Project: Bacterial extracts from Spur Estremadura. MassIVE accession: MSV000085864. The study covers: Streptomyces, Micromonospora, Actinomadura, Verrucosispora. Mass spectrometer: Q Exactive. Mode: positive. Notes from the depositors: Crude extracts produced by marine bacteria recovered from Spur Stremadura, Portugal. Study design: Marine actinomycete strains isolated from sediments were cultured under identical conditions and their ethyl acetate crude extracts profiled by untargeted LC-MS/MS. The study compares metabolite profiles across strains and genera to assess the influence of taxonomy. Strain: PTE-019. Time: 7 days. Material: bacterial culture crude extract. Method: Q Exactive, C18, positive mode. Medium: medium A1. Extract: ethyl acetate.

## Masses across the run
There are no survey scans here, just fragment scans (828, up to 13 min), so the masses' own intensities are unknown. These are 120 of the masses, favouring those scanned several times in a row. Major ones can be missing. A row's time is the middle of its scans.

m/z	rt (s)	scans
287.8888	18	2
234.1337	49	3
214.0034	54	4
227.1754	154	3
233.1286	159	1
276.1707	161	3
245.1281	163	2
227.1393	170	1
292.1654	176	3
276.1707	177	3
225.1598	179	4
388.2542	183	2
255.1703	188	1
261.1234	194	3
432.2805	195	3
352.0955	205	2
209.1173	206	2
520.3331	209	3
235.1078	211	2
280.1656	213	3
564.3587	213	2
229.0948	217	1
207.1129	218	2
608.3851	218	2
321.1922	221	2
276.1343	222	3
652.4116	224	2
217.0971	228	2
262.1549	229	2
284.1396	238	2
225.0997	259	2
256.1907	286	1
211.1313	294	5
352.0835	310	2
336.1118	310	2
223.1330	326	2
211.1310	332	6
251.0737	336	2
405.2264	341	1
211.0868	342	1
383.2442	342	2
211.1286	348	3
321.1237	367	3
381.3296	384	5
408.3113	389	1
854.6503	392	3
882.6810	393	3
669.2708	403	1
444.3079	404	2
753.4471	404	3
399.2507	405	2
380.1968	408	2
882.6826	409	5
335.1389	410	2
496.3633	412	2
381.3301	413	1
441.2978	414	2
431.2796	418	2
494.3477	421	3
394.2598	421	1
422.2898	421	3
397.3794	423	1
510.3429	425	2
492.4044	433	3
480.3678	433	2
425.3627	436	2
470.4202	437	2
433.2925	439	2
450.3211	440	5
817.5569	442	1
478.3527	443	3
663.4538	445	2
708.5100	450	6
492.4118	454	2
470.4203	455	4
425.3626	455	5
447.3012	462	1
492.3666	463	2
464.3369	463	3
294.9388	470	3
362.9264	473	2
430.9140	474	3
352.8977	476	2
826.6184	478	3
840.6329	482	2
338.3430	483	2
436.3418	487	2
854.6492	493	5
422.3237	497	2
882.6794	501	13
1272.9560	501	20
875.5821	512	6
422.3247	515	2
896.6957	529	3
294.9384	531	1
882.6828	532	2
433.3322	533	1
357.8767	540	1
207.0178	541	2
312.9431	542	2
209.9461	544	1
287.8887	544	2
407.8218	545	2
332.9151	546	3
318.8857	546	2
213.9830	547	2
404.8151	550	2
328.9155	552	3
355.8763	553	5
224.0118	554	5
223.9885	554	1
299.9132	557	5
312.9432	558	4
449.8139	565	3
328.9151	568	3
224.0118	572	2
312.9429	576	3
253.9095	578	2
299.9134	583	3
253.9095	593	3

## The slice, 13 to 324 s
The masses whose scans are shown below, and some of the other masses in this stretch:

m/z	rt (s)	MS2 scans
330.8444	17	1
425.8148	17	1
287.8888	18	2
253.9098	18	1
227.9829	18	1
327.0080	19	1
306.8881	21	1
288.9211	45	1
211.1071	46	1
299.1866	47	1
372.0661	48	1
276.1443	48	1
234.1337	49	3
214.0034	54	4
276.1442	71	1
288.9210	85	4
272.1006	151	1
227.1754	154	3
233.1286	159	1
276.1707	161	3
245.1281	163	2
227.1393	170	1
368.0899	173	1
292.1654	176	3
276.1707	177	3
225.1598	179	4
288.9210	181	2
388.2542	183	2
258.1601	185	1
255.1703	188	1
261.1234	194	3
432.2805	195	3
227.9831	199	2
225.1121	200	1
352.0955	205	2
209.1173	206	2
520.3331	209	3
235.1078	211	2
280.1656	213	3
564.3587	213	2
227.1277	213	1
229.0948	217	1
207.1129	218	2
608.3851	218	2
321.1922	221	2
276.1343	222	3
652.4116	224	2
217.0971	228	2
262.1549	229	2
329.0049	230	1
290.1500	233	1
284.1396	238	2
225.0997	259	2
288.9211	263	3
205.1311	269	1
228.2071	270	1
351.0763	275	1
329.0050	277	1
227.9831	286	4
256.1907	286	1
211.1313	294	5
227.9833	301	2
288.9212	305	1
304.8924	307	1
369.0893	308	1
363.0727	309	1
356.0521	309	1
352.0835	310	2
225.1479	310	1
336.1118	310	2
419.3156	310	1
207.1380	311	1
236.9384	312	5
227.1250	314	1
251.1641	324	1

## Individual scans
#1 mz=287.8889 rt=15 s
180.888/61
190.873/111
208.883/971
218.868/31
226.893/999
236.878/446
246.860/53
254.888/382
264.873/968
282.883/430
Likely inorganic or metal-containing ion.

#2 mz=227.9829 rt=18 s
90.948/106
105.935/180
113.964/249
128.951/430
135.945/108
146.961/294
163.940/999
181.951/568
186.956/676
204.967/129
Likely inorganic or metal-containing ion.

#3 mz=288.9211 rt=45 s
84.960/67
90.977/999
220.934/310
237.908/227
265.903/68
Likely inorganic or metal-containing ion.

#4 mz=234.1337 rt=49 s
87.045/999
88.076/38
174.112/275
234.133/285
[M+H]+ of C10H19NO5; best candidate, uncertain: 2-[2-acetyloxyethyl(2-hydroxyethyl)amino]ethyl acetate, CC(=O)OCCN(CCO)CCOC(C)=O.
Peaks:
- m/z 87.045 C4H7O2+ loss of C6H13NO3
- m/z 174.112 C8H16NO3+ loss of C2H4O2
- m/z 234.133 precursor
Candidates for C10H19NO5 [M+H]+, with the chance of each:
- 2-[2-acetyloxyethyl(2-hydroxyethyl)amino]ethyl acetate, CC(=O)OCCN(CCO)CCOC(C)=O, p=64%
- not listed, p=36%

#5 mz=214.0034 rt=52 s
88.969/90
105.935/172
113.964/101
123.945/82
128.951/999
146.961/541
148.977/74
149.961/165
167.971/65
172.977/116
Likely inorganic or metal-containing ion.

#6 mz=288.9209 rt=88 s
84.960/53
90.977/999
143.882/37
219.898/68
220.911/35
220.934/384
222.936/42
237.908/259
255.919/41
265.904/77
Likely inorganic or metal-containing ion.

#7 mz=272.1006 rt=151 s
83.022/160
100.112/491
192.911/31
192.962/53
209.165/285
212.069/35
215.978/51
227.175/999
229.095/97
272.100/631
Ion formula probably C12H15N3NaO3+. Much of the strong signal is not assigned to this ion.

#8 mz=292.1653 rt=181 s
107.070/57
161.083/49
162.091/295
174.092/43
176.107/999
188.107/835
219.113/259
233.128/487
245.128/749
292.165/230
[M+H]+ of C15H21N3O3; best candidate, uncertain: Eseridine, CNC(=O)Oc1ccc2c(c1)C1(C)CCN(C)OC1N2C.
Peaks:
- m/z 107.070 C4H11O3+ loss of C11H11N3
- m/z 162.091 C10H12NO+ loss of C5H10N2O2
- m/z 174.092 C11H12NO+ loss of C4H10N2O2
- m/z 176.107 C11H14NO+ loss of C4H8N2O2
- m/z 188.107 C12H14NO+ loss of C3H8N2O2
- m/z 219.113 C12H15N2O2+ loss of C3H7NO
- m/z 233.128 C13H17N2O2+ loss of C2H5NO
- m/z 245.128 C14H17N2O2+ loss of CH5NO
- m/z 292.165 precursor
Candidates, with the chance of each:
- Eseridine, CNC(=O)Oc1ccc2c(c1)C1(C)CCN(C)OC1N2C as [M+H]+, p=61%
- CNC(=O)Oc1ccc2c(c1)C1(C)CC[N+](C)(O)C1N2C as [M]+, p=14%
- CNC(=O)Oc1ccc2c(c1)N(C)C1(C)ON(C)CCC21 as [M+H]+, p=9%
- not listed, p=16%

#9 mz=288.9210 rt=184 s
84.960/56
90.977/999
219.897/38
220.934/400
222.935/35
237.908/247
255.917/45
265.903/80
Likely inorganic or metal-containing ion.

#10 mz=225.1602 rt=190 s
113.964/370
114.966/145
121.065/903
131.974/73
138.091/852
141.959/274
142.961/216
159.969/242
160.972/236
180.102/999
Ion formula probably C12H21N2O2+. This spectrum alone may not be enough to confirm it.
Peaks:
- m/z 121.065 C8H9O+ loss of C4H12N2O
- m/z 138.091 C8H12NO+ loss of C4H9NO
- m/z 180.102 C10H14NO2+ loss of C2H7N
Candidates for C12H17NO2 [M+NH4]+, with the chance of each:
- C4 0 N-Acyl Tyramine, CCCC(=O)NCCc1ccc(O)cc1, p=14%
- not listed, p=86%

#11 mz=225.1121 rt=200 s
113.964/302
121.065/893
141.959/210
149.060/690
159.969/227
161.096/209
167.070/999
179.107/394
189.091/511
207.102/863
Ion C12H17O4+, likely [M+H]+ of C12H16O4; structure open.
Peaks:
- m/z 121.065 C8H9O+ loss of C4H8O3
- m/z 149.060 C9H9O2+ loss of C3H8O2
- m/z 161.096 C11H13O+ loss of CH2O2 + H2O
- m/z 167.070 C9H11O3+ loss of C3H6O
- m/z 179.107 C11H15O2+ loss of CH2O2
- m/z 189.091 C12H13O2+ loss of 2 H2O
- m/z 207.102 C12H15O3+ loss of H2O

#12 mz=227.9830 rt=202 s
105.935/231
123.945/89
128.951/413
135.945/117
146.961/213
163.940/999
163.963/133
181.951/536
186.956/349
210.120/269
Likely inorganic or metal-containing ion.

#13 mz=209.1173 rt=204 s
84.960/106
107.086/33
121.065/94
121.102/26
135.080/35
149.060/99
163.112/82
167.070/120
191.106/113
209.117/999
Ion C12H17O3+, likely [M+H]+ of C12H16O3; structure open.
Peaks:
- m/z 107.086 C8H11+ loss of C4H6O3
- m/z 121.065 C8H9O+ loss of C4H8O2
- m/z 121.102 C9H13+ loss of C3H4O3
- m/z 135.080 C9H11O+ loss of C3H6O2
- m/z 149.060 C9H9O2+ loss of C3H8O
- m/z 163.112 C11H15O+ loss of CH2O2
- m/z 167.070 C9H11O3+ loss of C3H6
- m/z 191.106 C12H15O2+ loss of H2O
- m/z 209.117 precursor

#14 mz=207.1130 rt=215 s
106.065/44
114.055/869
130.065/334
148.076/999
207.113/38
[M+H]+ of C11H14N2O2; best candidate, uncertain: N-Acetylkynuramine, CC(=O)NCCC(=O)c1ccccc1N.
Peaks:
- m/z 106.065 C7H8N+ loss of C4H7NO2
- m/z 114.055 C5H8NO2+ loss of C6H7N
- m/z 130.065 C9H8N+ loss of C2H7NO2
- m/z 148.076 C9H10NO+ loss of C2H5NO
- m/z 207.113 precursor
Candidates for C11H14N2O2 [M+H]+, with the chance of each:
- N-Acetylkynuramine, CC(=O)NCCC(=O)c1ccccc1N, p=66%
- not listed, p=34%

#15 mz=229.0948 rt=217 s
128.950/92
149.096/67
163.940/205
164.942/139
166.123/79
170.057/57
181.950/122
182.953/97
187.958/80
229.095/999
Elutes with scan 14, and the two masses fit one molecule, C11H14N2O2, as [M+H]+ there and [M+Na]+ here. So this ion is probably C11H14N2NaO2+.

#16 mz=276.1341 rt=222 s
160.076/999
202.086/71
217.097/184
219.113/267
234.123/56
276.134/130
Ion formula probably C14H18N3O3+.
Peaks:
- m/z 160.076 C10H10NO+ loss of C4H8N2O2
- m/z 202.086 C12H12NO2+ loss of C2H6N2O
- m/z 217.097 C12H13N2O2+ loss of C2H5NO
- m/z 219.113 C12H15N2O2+ loss of C2H3NO
- m/z 234.123 C12H16N3O2+ loss of C2H2O
- m/z 276.134 precursor
Candidates for C14H17N3O3 [M+H]+, with the chance of each:
- [3-(2-acetamidoethyl)-1H-indol-5-yl] N-methylcarbamate, CNC(=O)Oc1ccc2[nH]cc(CCNC(C)=O)c2c1, p=27%
- not listed, p=73%

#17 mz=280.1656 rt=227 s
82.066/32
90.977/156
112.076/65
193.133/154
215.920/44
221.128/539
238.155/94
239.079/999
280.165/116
The ion is C14H22N3O3+. Much of the strong signal is not assigned to this ion.

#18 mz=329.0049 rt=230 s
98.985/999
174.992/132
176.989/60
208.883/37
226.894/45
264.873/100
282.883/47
Likely inorganic or metal-containing ion.

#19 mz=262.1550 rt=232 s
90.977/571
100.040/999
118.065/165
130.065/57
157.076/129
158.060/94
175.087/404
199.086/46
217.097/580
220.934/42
Neutral losses: C2H7N to 217.097. Fragments with one fitting formula: 157.076 C10H9N2+, 130.065 C9H8N+, 118.065 C8H8N+, 100.040 C4H6NO2+. No formula scored well. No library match.

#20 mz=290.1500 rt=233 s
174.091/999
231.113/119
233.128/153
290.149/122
Ion formula probably C15H20N3O3+.
Peaks:
- m/z 174.091 C11H12NO+ loss of C4H8N2O2
- m/z 231.113 C13H15N2O2+ loss of C2H5NO
- m/z 233.128 C13H17N2O2+ loss of C2H3NO
- m/z 290.149 precursor
Candidates for C15H19N3O3 [M+H]+, with the chance of each:
- Antibiotic TAN 1169B, CNC(=O)Oc1ccc2c(c1)C1(C)CCN(C(C)=O)C1N2, p=12%
- not listed, p=88%

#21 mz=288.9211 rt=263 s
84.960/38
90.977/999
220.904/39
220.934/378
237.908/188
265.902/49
Likely inorganic or metal-containing ion.

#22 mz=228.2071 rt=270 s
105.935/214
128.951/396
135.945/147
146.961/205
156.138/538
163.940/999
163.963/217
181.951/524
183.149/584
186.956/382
Likely inorganic or metal-containing ion.

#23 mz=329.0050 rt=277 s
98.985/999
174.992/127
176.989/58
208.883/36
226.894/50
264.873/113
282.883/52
Likely inorganic or metal-containing ion.

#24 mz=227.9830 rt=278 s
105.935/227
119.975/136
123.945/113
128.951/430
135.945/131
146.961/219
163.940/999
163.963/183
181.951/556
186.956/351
Likely inorganic or metal-containing ion.

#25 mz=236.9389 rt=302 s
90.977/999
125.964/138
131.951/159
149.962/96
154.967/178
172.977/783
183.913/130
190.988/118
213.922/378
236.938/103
Likely inorganic or metal-containing ion.

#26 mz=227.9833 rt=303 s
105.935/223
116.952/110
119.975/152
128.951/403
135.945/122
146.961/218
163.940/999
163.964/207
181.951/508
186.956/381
Likely inorganic or metal-containing ion.

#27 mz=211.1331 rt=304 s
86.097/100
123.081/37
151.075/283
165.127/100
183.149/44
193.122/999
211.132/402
Neutral losses: H2O to 193.122. Fragments with one fitting formula: 86.097 C5H12N+. No formula scored well. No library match.

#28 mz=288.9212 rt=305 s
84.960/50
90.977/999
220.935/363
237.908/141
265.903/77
Likely inorganic or metal-containing ion.

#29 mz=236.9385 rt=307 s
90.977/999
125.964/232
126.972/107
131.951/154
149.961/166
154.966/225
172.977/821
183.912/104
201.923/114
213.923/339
Likely inorganic or metal-containing ion.

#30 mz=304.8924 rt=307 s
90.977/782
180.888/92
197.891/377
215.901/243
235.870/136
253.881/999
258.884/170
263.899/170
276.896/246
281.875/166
Likely inorganic or metal-containing ion.

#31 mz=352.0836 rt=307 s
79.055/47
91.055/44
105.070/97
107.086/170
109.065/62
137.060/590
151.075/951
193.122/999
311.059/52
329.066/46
Ion formula probably C19H14NO6+. This ion alone may not settle the call.

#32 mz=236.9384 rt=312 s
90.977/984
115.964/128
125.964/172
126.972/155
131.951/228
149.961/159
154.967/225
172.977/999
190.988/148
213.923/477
Likely inorganic or metal-containing ion.

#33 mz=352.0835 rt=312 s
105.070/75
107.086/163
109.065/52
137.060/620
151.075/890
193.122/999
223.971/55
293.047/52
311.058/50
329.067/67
Fragments with one fitting formula: 107.086 C8H11+, 105.070 C8H9+. Tentative formulas, best first: C11H18N3O8S+, score 0.21. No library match.

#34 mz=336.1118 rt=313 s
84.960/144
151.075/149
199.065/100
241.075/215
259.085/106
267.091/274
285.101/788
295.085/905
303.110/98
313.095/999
Likely metal adduct ion.

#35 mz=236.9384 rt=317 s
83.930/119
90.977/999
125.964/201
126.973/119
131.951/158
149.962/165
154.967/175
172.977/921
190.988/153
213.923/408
Likely inorganic or metal-containing ion.

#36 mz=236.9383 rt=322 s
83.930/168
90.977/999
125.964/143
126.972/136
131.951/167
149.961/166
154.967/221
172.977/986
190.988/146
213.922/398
Likely inorganic or metal-containing ion.

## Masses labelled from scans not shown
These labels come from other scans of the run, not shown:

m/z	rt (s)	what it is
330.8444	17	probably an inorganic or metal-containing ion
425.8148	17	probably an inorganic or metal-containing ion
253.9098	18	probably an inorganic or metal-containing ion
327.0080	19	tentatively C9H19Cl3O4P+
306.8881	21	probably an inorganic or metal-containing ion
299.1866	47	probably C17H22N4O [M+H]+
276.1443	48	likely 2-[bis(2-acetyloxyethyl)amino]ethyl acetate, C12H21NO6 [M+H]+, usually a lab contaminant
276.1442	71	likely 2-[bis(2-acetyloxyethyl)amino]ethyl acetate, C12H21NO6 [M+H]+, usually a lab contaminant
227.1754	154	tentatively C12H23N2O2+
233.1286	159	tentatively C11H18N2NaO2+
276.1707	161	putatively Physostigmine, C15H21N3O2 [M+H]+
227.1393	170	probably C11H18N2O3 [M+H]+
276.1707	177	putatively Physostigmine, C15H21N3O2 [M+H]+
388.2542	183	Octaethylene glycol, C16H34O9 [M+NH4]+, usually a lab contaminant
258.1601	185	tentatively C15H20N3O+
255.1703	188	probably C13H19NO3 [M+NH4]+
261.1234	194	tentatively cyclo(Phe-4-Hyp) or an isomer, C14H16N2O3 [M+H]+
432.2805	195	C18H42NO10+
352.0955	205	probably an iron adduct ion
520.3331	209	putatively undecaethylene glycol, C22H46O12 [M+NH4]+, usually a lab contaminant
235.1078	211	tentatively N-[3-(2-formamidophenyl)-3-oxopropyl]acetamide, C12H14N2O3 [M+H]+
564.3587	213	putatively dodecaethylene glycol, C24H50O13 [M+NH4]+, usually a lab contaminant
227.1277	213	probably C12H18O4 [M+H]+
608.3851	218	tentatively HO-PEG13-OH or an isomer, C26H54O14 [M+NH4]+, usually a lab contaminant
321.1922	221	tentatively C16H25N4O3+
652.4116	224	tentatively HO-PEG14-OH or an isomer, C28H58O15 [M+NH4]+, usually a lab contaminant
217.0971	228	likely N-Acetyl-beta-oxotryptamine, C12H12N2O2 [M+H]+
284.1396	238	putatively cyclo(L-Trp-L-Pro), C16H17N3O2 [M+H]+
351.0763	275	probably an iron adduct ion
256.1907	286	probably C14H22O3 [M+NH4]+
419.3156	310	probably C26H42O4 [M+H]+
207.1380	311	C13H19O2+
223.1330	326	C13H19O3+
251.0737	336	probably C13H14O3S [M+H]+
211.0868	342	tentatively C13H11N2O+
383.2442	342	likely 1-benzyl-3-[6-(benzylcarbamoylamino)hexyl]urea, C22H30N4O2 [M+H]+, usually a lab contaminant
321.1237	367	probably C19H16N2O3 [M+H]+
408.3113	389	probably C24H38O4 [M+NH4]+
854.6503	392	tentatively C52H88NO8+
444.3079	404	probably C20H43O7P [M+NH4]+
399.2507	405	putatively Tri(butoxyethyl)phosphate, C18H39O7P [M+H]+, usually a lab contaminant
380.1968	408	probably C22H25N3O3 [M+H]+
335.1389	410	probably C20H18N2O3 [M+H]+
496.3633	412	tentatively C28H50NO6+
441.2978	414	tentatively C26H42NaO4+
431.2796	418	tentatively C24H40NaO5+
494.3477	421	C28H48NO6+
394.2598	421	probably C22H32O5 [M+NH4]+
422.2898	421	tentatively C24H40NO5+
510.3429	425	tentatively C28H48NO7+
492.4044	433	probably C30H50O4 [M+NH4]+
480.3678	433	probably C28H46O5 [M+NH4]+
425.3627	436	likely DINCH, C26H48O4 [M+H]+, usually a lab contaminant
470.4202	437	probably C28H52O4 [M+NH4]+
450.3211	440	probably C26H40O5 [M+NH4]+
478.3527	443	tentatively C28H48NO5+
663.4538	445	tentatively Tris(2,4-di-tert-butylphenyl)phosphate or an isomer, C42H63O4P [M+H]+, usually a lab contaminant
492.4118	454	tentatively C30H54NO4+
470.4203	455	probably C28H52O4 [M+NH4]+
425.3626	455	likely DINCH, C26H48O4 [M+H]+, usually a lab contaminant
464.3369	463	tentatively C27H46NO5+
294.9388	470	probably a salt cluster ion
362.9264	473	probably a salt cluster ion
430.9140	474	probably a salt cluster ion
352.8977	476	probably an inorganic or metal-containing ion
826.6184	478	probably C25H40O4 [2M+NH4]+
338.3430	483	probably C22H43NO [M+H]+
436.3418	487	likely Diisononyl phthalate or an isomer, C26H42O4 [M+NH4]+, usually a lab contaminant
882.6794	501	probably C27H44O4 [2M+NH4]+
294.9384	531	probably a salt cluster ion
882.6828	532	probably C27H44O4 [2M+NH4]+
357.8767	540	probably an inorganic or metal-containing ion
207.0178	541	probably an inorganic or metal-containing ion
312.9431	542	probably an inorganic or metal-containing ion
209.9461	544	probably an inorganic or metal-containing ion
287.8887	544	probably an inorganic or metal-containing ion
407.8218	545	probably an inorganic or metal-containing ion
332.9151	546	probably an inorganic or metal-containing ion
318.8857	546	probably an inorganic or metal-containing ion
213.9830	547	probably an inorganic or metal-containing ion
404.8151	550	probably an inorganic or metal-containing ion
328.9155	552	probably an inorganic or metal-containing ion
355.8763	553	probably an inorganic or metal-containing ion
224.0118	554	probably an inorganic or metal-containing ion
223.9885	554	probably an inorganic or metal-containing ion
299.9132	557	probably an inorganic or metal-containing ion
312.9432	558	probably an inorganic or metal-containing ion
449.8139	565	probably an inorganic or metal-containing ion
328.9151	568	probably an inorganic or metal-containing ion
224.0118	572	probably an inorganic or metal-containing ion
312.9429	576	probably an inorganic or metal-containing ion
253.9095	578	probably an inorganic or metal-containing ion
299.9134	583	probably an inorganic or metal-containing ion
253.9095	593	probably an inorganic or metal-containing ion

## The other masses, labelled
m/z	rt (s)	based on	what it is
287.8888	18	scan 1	probably an inorganic or metal-containing ion
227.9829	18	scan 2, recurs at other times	probably an inorganic or metal-containing ion (perhaps background, or a peak's tail)
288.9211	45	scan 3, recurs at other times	probably an inorganic or metal-containing ion (perhaps background, or a peak's tail)
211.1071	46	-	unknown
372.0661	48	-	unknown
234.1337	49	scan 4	tentatively 2-[2-acetyloxyethyl(2-hydroxyethyl)amino]ethyl acetate, C10H19NO5 [M+H]+
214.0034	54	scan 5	probably an inorganic or metal-containing ion
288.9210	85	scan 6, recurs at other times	probably an inorganic or metal-containing ion (perhaps background, or a peak's tail)
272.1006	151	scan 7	tentatively C12H15N3NaO3+ (the spectrum may be mixed)
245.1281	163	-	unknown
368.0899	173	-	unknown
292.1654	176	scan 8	tentatively Eseridine, C15H21N3O3 [M+H]+
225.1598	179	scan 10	tentatively C12H21N2O2+
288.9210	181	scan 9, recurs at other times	probably an inorganic or metal-containing ion (perhaps background, or a peak's tail)
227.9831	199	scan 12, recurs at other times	probably an inorganic or metal-containing ion (perhaps background, or a peak's tail)
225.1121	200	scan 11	probably C12H16O4 [M+H]+
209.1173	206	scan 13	probably C12H16O3 [M+H]+
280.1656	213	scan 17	probably C14H22N3O3+ (the spectrum may be mixed)
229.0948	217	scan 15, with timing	probably [M+Na]+ of the molecule that gives 207.1129 (tentatively N-Acetylkynuramine)
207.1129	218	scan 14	tentatively N-Acetylkynuramine, C11H14N2O2 [M+H]+
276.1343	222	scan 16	tentatively C14H18N3O3+
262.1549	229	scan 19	unknown
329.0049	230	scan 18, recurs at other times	probably an inorganic or metal-containing ion (perhaps background, or a peak's tail)
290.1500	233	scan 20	tentatively C15H20N3O3+
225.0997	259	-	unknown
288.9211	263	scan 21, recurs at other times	probably an inorganic or metal-containing ion (perhaps background, or a peak's tail)
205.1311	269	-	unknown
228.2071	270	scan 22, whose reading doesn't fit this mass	unknown
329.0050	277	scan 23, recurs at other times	probably an inorganic or metal-containing ion (perhaps background, or a peak's tail)
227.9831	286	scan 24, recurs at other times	probably an inorganic or metal-containing ion (perhaps background, or a peak's tail)
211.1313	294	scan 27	unknown
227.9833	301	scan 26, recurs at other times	probably an inorganic or metal-containing ion (perhaps background, or a peak's tail)
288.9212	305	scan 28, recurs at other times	probably an inorganic or metal-containing ion (perhaps background, or a peak's tail)
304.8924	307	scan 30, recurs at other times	probably an inorganic or metal-containing ion (perhaps background, or a peak's tail)
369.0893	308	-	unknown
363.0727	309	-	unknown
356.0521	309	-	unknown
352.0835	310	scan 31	tentatively C19H14NO6+
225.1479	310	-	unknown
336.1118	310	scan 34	probably a metal adduct ion
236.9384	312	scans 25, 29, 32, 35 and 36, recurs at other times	probably an inorganic or metal-containing ion (perhaps background, or a peak's tail)
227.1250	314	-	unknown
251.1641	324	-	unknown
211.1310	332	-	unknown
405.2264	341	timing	probably [M+Na]+ of the molecule that gives 383.2442 (C22H30N4O2), usually a lab contaminant
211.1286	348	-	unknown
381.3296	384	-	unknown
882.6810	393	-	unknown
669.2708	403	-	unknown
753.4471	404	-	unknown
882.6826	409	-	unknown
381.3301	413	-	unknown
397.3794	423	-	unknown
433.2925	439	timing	probably [M+H]+ of the molecule that gives 450.3211 (C26H40O5)
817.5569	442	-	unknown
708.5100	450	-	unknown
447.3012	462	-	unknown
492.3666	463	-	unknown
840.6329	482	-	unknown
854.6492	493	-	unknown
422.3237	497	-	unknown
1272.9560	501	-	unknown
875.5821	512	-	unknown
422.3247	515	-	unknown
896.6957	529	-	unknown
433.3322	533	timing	probably [M+H]+ of the molecule that gives 882.6828 (C27H44O4)

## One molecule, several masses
- At 218 s, 2 masses probably come from one molecule, tentatively N-Acetylkynuramine (C11H14N2O2): 207.1129 [M+H]+ and 229.0948 [M+Na]+.
- At 342 s, 2 masses probably come from one molecule, likely 1-benzyl-3-[6-(benzylcarbamoylamino)hexyl]urea (C22H30N4O2), usually a lab contaminant: 383.2442 [M+H]+ and 405.2264 [M+Na]+.
- At 440 s, 2 masses probably come from one molecule, C26H40O5: 450.3211 [M+NH4]+ and 433.2925 [M+H]+.
- At 532 s, 2 masses probably come from one molecule, C27H44O4: 882.6828 [2M+NH4]+ and 433.3322 [M+H]+.